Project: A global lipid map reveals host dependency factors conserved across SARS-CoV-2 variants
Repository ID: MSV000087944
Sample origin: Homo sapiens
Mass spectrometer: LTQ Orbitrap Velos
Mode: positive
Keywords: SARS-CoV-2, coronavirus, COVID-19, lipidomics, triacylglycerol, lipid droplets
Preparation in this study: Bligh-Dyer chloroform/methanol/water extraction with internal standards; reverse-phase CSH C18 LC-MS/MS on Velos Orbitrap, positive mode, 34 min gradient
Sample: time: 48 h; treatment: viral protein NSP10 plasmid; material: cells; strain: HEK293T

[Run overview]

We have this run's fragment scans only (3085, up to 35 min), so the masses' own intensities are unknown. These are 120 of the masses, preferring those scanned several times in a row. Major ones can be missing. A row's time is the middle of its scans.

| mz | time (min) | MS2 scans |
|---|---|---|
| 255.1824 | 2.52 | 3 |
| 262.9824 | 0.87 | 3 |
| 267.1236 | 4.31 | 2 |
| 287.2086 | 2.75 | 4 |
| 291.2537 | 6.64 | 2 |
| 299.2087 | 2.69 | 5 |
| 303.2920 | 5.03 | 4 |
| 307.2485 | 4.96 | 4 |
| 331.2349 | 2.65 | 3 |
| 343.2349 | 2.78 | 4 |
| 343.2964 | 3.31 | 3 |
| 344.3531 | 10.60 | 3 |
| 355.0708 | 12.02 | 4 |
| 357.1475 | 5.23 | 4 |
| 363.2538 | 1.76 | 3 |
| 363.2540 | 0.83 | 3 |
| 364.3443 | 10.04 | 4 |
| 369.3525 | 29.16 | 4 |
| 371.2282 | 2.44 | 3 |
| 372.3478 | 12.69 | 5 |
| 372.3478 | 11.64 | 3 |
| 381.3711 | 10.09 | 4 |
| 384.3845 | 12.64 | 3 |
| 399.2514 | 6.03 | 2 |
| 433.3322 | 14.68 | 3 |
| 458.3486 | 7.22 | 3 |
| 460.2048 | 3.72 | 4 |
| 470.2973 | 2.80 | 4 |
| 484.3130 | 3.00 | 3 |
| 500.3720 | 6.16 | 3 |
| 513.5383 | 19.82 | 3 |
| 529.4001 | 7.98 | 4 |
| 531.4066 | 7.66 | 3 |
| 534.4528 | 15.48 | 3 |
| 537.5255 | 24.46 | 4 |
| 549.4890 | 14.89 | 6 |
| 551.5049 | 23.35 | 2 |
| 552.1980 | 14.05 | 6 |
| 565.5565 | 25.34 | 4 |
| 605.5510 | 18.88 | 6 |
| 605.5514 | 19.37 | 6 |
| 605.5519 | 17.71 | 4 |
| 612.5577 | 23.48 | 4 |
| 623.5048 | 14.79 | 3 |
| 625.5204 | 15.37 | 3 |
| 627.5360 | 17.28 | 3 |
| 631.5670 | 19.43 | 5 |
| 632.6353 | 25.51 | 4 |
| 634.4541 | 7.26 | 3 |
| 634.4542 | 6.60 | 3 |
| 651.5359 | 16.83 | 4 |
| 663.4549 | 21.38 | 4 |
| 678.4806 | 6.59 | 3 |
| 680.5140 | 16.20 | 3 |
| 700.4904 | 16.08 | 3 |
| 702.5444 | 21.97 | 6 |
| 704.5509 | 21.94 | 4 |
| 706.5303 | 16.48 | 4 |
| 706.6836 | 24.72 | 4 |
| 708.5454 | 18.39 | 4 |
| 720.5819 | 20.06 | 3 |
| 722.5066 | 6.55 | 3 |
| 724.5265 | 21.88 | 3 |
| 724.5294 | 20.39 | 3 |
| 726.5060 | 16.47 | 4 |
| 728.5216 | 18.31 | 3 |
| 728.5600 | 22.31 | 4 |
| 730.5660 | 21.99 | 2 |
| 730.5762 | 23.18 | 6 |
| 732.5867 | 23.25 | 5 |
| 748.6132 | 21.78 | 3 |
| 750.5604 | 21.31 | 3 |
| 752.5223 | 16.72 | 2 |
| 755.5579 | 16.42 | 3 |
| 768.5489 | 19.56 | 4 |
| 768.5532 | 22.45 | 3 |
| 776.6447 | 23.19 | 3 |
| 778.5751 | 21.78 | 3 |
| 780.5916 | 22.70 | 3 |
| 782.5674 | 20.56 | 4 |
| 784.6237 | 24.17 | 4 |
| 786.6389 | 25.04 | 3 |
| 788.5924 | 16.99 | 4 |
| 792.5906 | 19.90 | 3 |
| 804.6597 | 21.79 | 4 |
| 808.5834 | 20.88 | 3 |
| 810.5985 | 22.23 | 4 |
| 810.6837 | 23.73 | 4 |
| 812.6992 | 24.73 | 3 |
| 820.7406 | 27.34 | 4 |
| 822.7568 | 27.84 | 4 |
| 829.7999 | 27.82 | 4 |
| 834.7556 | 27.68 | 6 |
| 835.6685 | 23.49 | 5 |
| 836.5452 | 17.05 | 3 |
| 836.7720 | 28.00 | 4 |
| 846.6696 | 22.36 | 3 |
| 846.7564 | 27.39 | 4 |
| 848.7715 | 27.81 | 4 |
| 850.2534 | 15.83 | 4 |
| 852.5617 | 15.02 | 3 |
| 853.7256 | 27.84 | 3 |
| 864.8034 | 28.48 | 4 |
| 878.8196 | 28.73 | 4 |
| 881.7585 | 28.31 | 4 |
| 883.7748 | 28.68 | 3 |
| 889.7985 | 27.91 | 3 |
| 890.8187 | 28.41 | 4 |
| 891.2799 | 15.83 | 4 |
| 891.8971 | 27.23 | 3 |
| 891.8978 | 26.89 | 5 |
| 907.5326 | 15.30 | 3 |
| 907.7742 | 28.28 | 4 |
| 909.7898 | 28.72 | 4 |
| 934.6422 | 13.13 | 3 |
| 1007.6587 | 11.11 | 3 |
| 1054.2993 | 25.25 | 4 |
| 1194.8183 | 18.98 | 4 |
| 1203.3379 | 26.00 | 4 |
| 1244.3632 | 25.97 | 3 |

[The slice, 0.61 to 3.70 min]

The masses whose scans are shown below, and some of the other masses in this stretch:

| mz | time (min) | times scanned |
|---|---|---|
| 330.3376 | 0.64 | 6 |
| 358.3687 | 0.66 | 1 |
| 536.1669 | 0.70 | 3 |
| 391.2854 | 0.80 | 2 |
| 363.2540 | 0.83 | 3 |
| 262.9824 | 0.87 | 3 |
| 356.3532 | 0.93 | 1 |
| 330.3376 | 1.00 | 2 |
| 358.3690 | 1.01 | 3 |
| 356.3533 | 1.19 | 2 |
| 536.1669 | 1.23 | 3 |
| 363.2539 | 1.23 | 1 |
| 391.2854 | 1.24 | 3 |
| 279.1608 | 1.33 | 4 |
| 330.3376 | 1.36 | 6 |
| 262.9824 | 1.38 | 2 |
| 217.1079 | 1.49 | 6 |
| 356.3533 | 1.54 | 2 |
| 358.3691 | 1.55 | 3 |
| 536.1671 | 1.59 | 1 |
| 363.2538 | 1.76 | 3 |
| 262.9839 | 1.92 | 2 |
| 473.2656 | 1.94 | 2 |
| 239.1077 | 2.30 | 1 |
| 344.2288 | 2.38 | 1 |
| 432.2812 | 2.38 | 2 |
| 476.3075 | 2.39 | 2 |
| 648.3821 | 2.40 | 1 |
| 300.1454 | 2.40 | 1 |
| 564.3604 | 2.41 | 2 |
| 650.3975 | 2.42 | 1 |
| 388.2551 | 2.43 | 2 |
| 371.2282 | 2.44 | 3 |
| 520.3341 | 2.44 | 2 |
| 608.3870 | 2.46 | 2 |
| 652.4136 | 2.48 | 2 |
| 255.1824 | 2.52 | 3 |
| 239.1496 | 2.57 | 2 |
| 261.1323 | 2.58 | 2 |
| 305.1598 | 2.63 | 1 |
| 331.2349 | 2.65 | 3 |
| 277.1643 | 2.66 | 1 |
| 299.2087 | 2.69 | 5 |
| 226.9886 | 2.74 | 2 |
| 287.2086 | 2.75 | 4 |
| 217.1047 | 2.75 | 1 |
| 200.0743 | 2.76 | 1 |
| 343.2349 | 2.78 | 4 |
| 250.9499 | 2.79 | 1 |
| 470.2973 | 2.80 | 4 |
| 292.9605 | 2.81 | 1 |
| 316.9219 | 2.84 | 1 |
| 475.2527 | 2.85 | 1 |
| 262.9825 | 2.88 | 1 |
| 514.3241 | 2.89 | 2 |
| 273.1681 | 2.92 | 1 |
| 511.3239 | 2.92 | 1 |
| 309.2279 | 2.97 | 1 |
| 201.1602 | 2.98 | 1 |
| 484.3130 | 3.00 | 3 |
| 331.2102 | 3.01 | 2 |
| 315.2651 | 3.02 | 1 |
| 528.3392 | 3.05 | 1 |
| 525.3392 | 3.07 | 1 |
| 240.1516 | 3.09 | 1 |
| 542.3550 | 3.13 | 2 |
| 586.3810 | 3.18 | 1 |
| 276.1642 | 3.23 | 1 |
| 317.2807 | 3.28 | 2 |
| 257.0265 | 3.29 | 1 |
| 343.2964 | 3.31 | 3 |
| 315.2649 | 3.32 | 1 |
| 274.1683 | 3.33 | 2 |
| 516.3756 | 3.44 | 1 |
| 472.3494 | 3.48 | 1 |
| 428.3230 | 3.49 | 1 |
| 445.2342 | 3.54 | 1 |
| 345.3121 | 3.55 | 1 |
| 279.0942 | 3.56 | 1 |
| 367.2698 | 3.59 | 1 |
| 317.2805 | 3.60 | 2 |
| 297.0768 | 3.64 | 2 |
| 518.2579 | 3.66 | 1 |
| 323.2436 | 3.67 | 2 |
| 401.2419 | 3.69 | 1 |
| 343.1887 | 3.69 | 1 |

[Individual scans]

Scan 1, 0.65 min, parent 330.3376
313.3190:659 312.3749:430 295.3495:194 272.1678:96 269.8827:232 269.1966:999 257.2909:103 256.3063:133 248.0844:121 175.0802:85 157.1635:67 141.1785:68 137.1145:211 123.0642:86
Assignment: Ion formula probably C20H44NO2+. Much of the strong signal is not assigned to this ion.

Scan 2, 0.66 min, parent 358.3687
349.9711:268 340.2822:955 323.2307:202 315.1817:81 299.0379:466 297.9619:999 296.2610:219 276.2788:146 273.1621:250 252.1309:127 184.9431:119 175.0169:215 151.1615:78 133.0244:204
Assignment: Ion formula probably C22H48NO2+. Much of the strong signal is not assigned to this ion.

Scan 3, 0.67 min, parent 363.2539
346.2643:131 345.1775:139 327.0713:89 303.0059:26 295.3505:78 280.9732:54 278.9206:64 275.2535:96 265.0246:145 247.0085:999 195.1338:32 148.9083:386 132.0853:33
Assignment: Ion formula probably C22H35O4+. This scan alone may not settle the call. Much of the strong signal is not assigned to this ion.

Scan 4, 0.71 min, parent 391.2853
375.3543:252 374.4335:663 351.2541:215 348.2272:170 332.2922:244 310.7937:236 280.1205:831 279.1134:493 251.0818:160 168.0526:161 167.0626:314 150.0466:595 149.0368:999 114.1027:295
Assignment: Ion formula probably C24H39O4+. This scan alone may not settle the call. Much of the strong signal is not assigned to this ion.

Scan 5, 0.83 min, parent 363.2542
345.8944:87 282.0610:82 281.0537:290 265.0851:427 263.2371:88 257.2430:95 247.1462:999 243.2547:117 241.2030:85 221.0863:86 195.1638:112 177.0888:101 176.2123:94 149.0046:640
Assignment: Ion formula probably C22H35O4+. This scan alone may not settle the call. Much of the strong signal is not assigned to this ion.

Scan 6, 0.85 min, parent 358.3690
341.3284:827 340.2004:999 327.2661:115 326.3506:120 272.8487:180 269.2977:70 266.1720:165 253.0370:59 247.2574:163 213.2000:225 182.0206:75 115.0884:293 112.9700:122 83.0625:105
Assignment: Ion formula probably C22H48NO2+. Much of the strong signal is not assigned to this ion.

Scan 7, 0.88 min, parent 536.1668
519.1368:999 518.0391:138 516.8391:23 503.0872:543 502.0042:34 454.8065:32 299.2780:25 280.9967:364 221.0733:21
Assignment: Reads as siloxane background ion. This scan alone may not settle the call. Estimated probability 0.93.

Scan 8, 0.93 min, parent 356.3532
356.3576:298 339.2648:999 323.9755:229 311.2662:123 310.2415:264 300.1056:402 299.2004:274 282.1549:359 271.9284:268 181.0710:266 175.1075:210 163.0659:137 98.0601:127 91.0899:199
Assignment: Ion formula probably C22H46NO2+. Much of the strong signal is not assigned to this ion.

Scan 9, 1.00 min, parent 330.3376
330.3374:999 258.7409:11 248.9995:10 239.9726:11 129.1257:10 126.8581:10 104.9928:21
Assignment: Ion formula probably C20H44NO2+.

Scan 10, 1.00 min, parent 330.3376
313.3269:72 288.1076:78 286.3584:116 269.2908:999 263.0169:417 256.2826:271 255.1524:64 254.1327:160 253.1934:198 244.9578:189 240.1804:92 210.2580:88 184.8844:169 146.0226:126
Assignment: Ion formula probably C20H44NO2+. Much of the strong signal is not assigned to this ion.

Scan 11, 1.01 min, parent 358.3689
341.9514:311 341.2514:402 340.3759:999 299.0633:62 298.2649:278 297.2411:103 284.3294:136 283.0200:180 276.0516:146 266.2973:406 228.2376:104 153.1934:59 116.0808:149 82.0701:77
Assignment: Ion formula probably C22H48NO2+. Much of the strong signal is not assigned to this ion.

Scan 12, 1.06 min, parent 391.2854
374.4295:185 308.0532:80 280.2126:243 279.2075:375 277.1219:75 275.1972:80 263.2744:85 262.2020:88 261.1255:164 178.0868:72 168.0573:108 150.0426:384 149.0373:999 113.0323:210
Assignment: Ion formula probably C24H39O4+. This scan alone may not settle the call. Much of the strong signal is not assigned to this ion.

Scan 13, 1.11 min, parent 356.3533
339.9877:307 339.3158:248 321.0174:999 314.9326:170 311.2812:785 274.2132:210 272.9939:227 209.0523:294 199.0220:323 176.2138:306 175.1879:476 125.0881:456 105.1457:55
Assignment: Ion formula probably C22H46NO2+. Much of the strong signal is not assigned to this ion.

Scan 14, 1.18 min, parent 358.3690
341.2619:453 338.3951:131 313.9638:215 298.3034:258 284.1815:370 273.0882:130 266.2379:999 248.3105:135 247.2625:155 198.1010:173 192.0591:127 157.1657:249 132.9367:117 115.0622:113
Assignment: Ion formula probably C22H48NO2+. This scan alone may not settle the call. Much of the strong signal is not assigned to this ion.

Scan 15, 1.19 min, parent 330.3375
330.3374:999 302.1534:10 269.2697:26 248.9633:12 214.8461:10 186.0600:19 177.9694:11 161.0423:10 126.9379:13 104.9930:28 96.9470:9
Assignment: Ion formula probably C20H44NO2+.

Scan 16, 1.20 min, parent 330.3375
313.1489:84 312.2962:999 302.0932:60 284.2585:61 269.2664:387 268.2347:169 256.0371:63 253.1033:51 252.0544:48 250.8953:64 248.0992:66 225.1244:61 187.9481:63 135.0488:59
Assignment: Ion formula probably C20H44NO2+. Much of the strong signal is not assigned to this ion.

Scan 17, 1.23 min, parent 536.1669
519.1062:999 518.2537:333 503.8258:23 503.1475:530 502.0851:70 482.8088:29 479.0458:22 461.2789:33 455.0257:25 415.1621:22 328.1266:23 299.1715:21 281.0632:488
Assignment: Reads as siloxane background ion. This scan alone may not settle the call. Estimated probability 0.93.

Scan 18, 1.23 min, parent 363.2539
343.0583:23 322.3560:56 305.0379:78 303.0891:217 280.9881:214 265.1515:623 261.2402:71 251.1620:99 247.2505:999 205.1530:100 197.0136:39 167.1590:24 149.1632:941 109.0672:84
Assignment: Ion formula probably C22H35O4+. This scan alone may not settle the call. Much of the strong signal is not assigned to this ion.

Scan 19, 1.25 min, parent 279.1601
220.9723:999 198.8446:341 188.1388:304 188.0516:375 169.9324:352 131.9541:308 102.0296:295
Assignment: Ion formula probably C16H23O4+. This scan alone may not settle the call.

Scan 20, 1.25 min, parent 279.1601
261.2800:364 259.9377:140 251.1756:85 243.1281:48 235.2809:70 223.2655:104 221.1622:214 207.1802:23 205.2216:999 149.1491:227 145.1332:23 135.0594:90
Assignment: Ion formula probably C16H23O4+. This scan alone may not settle the call. Much of the strong signal is not assigned to this ion.

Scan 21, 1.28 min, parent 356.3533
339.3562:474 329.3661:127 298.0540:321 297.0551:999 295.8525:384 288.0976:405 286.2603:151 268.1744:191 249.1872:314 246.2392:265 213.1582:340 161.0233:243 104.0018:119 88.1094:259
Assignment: Ion formula probably C22H46NO2+. Much of the strong signal is not assigned to this ion.

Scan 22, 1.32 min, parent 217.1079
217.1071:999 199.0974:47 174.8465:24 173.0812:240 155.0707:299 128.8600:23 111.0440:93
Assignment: Candidate ion formulas, none certain: C10H17O5+, score 0.89. The first would be C10H16O5 as [M+H]+. Under C10H17O5+: fragment formulas: 199.0974 C10H15O4+, 173.0812 C8H13O4+, 155.0707 C8H11O3+, 111.0440 C6H7O2+. Precursor loses H2O to 199.0974.

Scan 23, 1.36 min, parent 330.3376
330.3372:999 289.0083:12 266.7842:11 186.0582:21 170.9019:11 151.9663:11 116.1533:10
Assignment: Ion formula probably C20H44NO2+.

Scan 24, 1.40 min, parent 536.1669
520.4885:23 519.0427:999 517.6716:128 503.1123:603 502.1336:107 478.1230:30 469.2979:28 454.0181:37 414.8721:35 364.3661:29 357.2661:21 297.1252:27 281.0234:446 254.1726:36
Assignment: Reads as siloxane background ion. This scan alone may not settle the call. Estimated probability 0.93.

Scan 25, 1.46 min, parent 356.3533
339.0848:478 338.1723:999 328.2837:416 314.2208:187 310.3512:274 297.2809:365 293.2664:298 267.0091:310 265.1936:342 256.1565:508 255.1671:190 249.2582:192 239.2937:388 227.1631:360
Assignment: Ion formula probably C22H46NO2+. Much of the strong signal is not assigned to this ion.

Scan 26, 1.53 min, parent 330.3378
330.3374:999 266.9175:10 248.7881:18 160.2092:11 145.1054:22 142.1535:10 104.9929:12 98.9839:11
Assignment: Ion formula probably C20H44NO2+.

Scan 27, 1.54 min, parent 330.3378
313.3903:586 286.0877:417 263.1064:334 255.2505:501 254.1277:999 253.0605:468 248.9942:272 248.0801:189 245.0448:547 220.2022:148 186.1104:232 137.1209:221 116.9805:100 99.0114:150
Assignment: Ion formula probably C20H44NO2+. This scan alone may not settle the call. Much of the strong signal is not assigned to this ion.

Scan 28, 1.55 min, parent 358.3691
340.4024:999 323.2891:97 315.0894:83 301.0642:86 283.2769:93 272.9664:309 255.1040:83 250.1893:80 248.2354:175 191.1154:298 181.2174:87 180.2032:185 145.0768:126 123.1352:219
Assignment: Ion formula probably C22H48NO2+. This scan alone may not settle the call. Much of the strong signal is not assigned to this ion.

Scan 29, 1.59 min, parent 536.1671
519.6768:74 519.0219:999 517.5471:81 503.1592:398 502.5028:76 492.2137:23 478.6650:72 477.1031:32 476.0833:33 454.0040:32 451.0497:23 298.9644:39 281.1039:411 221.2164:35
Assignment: Reads as siloxane background ion. This scan alone may not settle the call. Estimated probability 0.93.

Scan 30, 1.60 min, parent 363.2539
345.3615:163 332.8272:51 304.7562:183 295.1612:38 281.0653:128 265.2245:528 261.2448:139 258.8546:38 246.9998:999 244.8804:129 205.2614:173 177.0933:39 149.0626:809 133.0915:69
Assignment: Ion formula probably C22H35O4+. This scan alone may not settle the call. Much of the strong signal is not assigned to this ion.

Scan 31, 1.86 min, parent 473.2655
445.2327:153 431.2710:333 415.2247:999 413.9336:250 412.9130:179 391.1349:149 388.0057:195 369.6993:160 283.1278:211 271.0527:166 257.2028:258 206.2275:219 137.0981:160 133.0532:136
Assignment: Ion formula probably C26H37N2O6+. Much of the strong signal is not assigned to this ion.

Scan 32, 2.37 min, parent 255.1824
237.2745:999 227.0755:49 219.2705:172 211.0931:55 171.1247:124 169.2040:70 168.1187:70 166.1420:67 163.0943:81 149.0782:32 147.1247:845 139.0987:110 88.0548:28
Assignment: Fragments with one fitting formula: 171.1247 C7H15N4O+, 147.1247 C5H15N4O+.

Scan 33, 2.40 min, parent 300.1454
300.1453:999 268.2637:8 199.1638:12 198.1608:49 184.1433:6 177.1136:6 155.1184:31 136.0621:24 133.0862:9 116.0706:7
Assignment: Fragments with one fitting formula: 155.1184 C8H15N2O+, 136.0621 C5H6N5+, 133.0862 C6H13O3+, 116.0706 C5H10NO2+. Possible markers: 136.0621 (protonated adenine), 133.0862 (polyethylene glycol unit).

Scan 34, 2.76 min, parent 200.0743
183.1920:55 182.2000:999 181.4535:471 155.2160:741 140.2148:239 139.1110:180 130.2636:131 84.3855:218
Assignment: Ion formula probably C9H14NO2S+. Much of the strong signal is not assigned to this ion.

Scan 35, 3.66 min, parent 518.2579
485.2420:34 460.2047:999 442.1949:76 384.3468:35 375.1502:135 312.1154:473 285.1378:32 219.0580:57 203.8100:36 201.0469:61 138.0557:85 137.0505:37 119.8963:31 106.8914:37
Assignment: Candidate ion formulas, none certain: C31H37ClN3O2+, score 0.29. Fragments with one fitting formula: 138.0557 C7H8NO2+.

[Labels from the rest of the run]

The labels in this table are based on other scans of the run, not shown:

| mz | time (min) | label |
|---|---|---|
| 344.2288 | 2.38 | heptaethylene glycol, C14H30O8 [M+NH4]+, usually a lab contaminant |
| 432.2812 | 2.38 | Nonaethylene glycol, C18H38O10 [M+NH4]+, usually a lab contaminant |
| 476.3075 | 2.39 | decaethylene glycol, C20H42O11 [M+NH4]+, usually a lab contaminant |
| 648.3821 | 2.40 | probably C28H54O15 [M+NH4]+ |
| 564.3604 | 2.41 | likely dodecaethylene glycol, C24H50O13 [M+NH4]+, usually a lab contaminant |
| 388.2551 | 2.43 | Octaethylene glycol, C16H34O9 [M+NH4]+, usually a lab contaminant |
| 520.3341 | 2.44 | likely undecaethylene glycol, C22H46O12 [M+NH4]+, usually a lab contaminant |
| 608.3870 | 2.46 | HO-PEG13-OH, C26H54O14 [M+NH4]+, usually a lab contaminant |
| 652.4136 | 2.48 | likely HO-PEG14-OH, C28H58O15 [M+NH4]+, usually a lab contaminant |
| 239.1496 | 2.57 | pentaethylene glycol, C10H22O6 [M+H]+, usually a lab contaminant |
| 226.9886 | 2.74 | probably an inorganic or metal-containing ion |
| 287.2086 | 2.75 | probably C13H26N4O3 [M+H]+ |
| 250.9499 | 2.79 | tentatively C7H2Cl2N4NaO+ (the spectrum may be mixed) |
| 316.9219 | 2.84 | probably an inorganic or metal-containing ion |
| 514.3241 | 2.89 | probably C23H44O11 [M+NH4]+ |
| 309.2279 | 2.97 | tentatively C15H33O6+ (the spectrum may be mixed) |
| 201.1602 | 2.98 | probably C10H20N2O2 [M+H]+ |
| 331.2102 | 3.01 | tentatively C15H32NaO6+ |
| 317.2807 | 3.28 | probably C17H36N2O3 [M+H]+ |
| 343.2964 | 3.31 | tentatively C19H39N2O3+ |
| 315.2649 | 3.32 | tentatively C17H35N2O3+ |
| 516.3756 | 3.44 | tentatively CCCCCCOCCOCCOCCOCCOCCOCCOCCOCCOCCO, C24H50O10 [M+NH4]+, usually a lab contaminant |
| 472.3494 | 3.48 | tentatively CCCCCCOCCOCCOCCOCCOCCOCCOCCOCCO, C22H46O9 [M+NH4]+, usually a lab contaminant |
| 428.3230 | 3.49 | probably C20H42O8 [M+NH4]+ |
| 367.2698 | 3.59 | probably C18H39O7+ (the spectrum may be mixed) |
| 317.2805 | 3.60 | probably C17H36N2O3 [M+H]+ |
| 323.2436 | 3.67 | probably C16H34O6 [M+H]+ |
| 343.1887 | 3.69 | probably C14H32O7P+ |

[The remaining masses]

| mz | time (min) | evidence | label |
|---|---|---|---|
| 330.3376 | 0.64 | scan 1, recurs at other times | tentatively C20H44NO2+ (the spectrum may be mixed) (perhaps background, or a peak's tail) |
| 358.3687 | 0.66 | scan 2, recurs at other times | tentatively C22H48NO2+ (the spectrum may be mixed) (perhaps background, or a peak's tail) |
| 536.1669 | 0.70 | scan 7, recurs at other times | probably a siloxane background ion (perhaps background, or a peak's tail) |
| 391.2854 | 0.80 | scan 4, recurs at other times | tentatively C24H39O4+ (the spectrum may be mixed) (perhaps background, or a peak's tail) |
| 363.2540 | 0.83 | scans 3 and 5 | tentatively C22H35O4+ (the spectrum may be mixed) |
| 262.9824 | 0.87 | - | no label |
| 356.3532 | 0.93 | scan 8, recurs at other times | tentatively C22H46NO2+ (the spectrum may be mixed) (perhaps background, or a peak's tail) |
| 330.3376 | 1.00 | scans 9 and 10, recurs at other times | tentatively C20H44NO2+ (perhaps background, or a peak's tail) |
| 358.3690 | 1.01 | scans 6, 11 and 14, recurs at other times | tentatively C22H48NO2+ (the spectrum may be mixed) (perhaps background, or a peak's tail) |
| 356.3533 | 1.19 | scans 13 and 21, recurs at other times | tentatively C22H46NO2+ (the spectrum may be mixed) (perhaps background, or a peak's tail) |
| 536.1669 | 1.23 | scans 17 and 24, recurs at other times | probably a siloxane background ion (perhaps background, or a peak's tail) |
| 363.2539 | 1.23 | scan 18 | tentatively C22H35O4+ (the spectrum may be mixed) |
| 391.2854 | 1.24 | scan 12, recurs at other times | tentatively C24H39O4+ (the spectrum may be mixed) (perhaps background, or a peak's tail) |
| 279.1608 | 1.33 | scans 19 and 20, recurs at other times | tentatively C16H23O4+ (perhaps background, or a peak's tail) |
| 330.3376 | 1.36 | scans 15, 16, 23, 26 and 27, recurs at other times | tentatively C20H44NO2+ (perhaps background, or a peak's tail) |
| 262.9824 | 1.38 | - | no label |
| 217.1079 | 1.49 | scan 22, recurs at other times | no label (perhaps background, or a peak's tail) |
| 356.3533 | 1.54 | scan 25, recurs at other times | tentatively C22H46NO2+ (the spectrum may be mixed) (perhaps background, or a peak's tail) |
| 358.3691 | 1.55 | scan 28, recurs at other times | tentatively C22H48NO2+ (the spectrum may be mixed) (perhaps background, or a peak's tail) |
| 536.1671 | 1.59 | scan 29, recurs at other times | probably a siloxane background ion (perhaps background, or a peak's tail) |
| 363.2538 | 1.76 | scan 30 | tentatively C22H35O4+ (the spectrum may be mixed) |
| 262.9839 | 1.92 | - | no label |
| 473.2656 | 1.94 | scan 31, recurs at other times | tentatively C26H37N2O6+ (the spectrum may be mixed) (perhaps background, or a peak's tail) |
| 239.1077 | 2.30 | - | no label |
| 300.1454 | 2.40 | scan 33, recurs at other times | no label (perhaps background, or a peak's tail) |
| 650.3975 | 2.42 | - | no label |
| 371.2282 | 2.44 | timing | probably [M+H]+ of the molecule that gives 388.2551 (Octaethylene glycol), usually a lab contaminant |
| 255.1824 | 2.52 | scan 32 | no label |
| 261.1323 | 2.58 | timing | probably [M+Na]+ of the molecule that gives 239.1496 (pentaethylene glycol), usually a lab contaminant |
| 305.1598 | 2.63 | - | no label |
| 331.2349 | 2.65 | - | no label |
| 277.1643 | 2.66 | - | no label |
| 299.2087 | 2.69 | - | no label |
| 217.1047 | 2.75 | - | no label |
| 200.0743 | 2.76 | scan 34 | tentatively C9H14NO2S+ (the spectrum may be mixed) |
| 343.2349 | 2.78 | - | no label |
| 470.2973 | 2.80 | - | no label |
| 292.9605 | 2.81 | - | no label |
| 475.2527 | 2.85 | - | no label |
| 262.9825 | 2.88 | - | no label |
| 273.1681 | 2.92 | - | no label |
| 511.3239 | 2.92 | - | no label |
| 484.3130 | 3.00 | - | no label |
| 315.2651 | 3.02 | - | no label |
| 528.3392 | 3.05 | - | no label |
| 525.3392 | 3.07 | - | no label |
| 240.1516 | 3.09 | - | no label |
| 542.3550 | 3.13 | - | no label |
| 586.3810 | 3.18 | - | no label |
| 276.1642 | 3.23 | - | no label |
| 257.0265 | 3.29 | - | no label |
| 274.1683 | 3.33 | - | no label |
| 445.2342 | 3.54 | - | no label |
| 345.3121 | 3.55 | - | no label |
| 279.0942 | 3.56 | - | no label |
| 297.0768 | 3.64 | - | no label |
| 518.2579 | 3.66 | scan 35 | no label |
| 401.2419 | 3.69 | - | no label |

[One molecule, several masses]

- At 2.43 min, 2 masses probably come from one molecule, Octaethylene glycol (C16H34O9), usually a lab contaminant: 388.2551 [M+NH4]+ and 371.2282 [M+H]+.
- At 2.57 min, 2 masses probably come from one molecule, pentaethylene glycol (C10H22O6), usually a lab contaminant: 239.1496 [M+H]+ and 261.1323 [M+Na]+.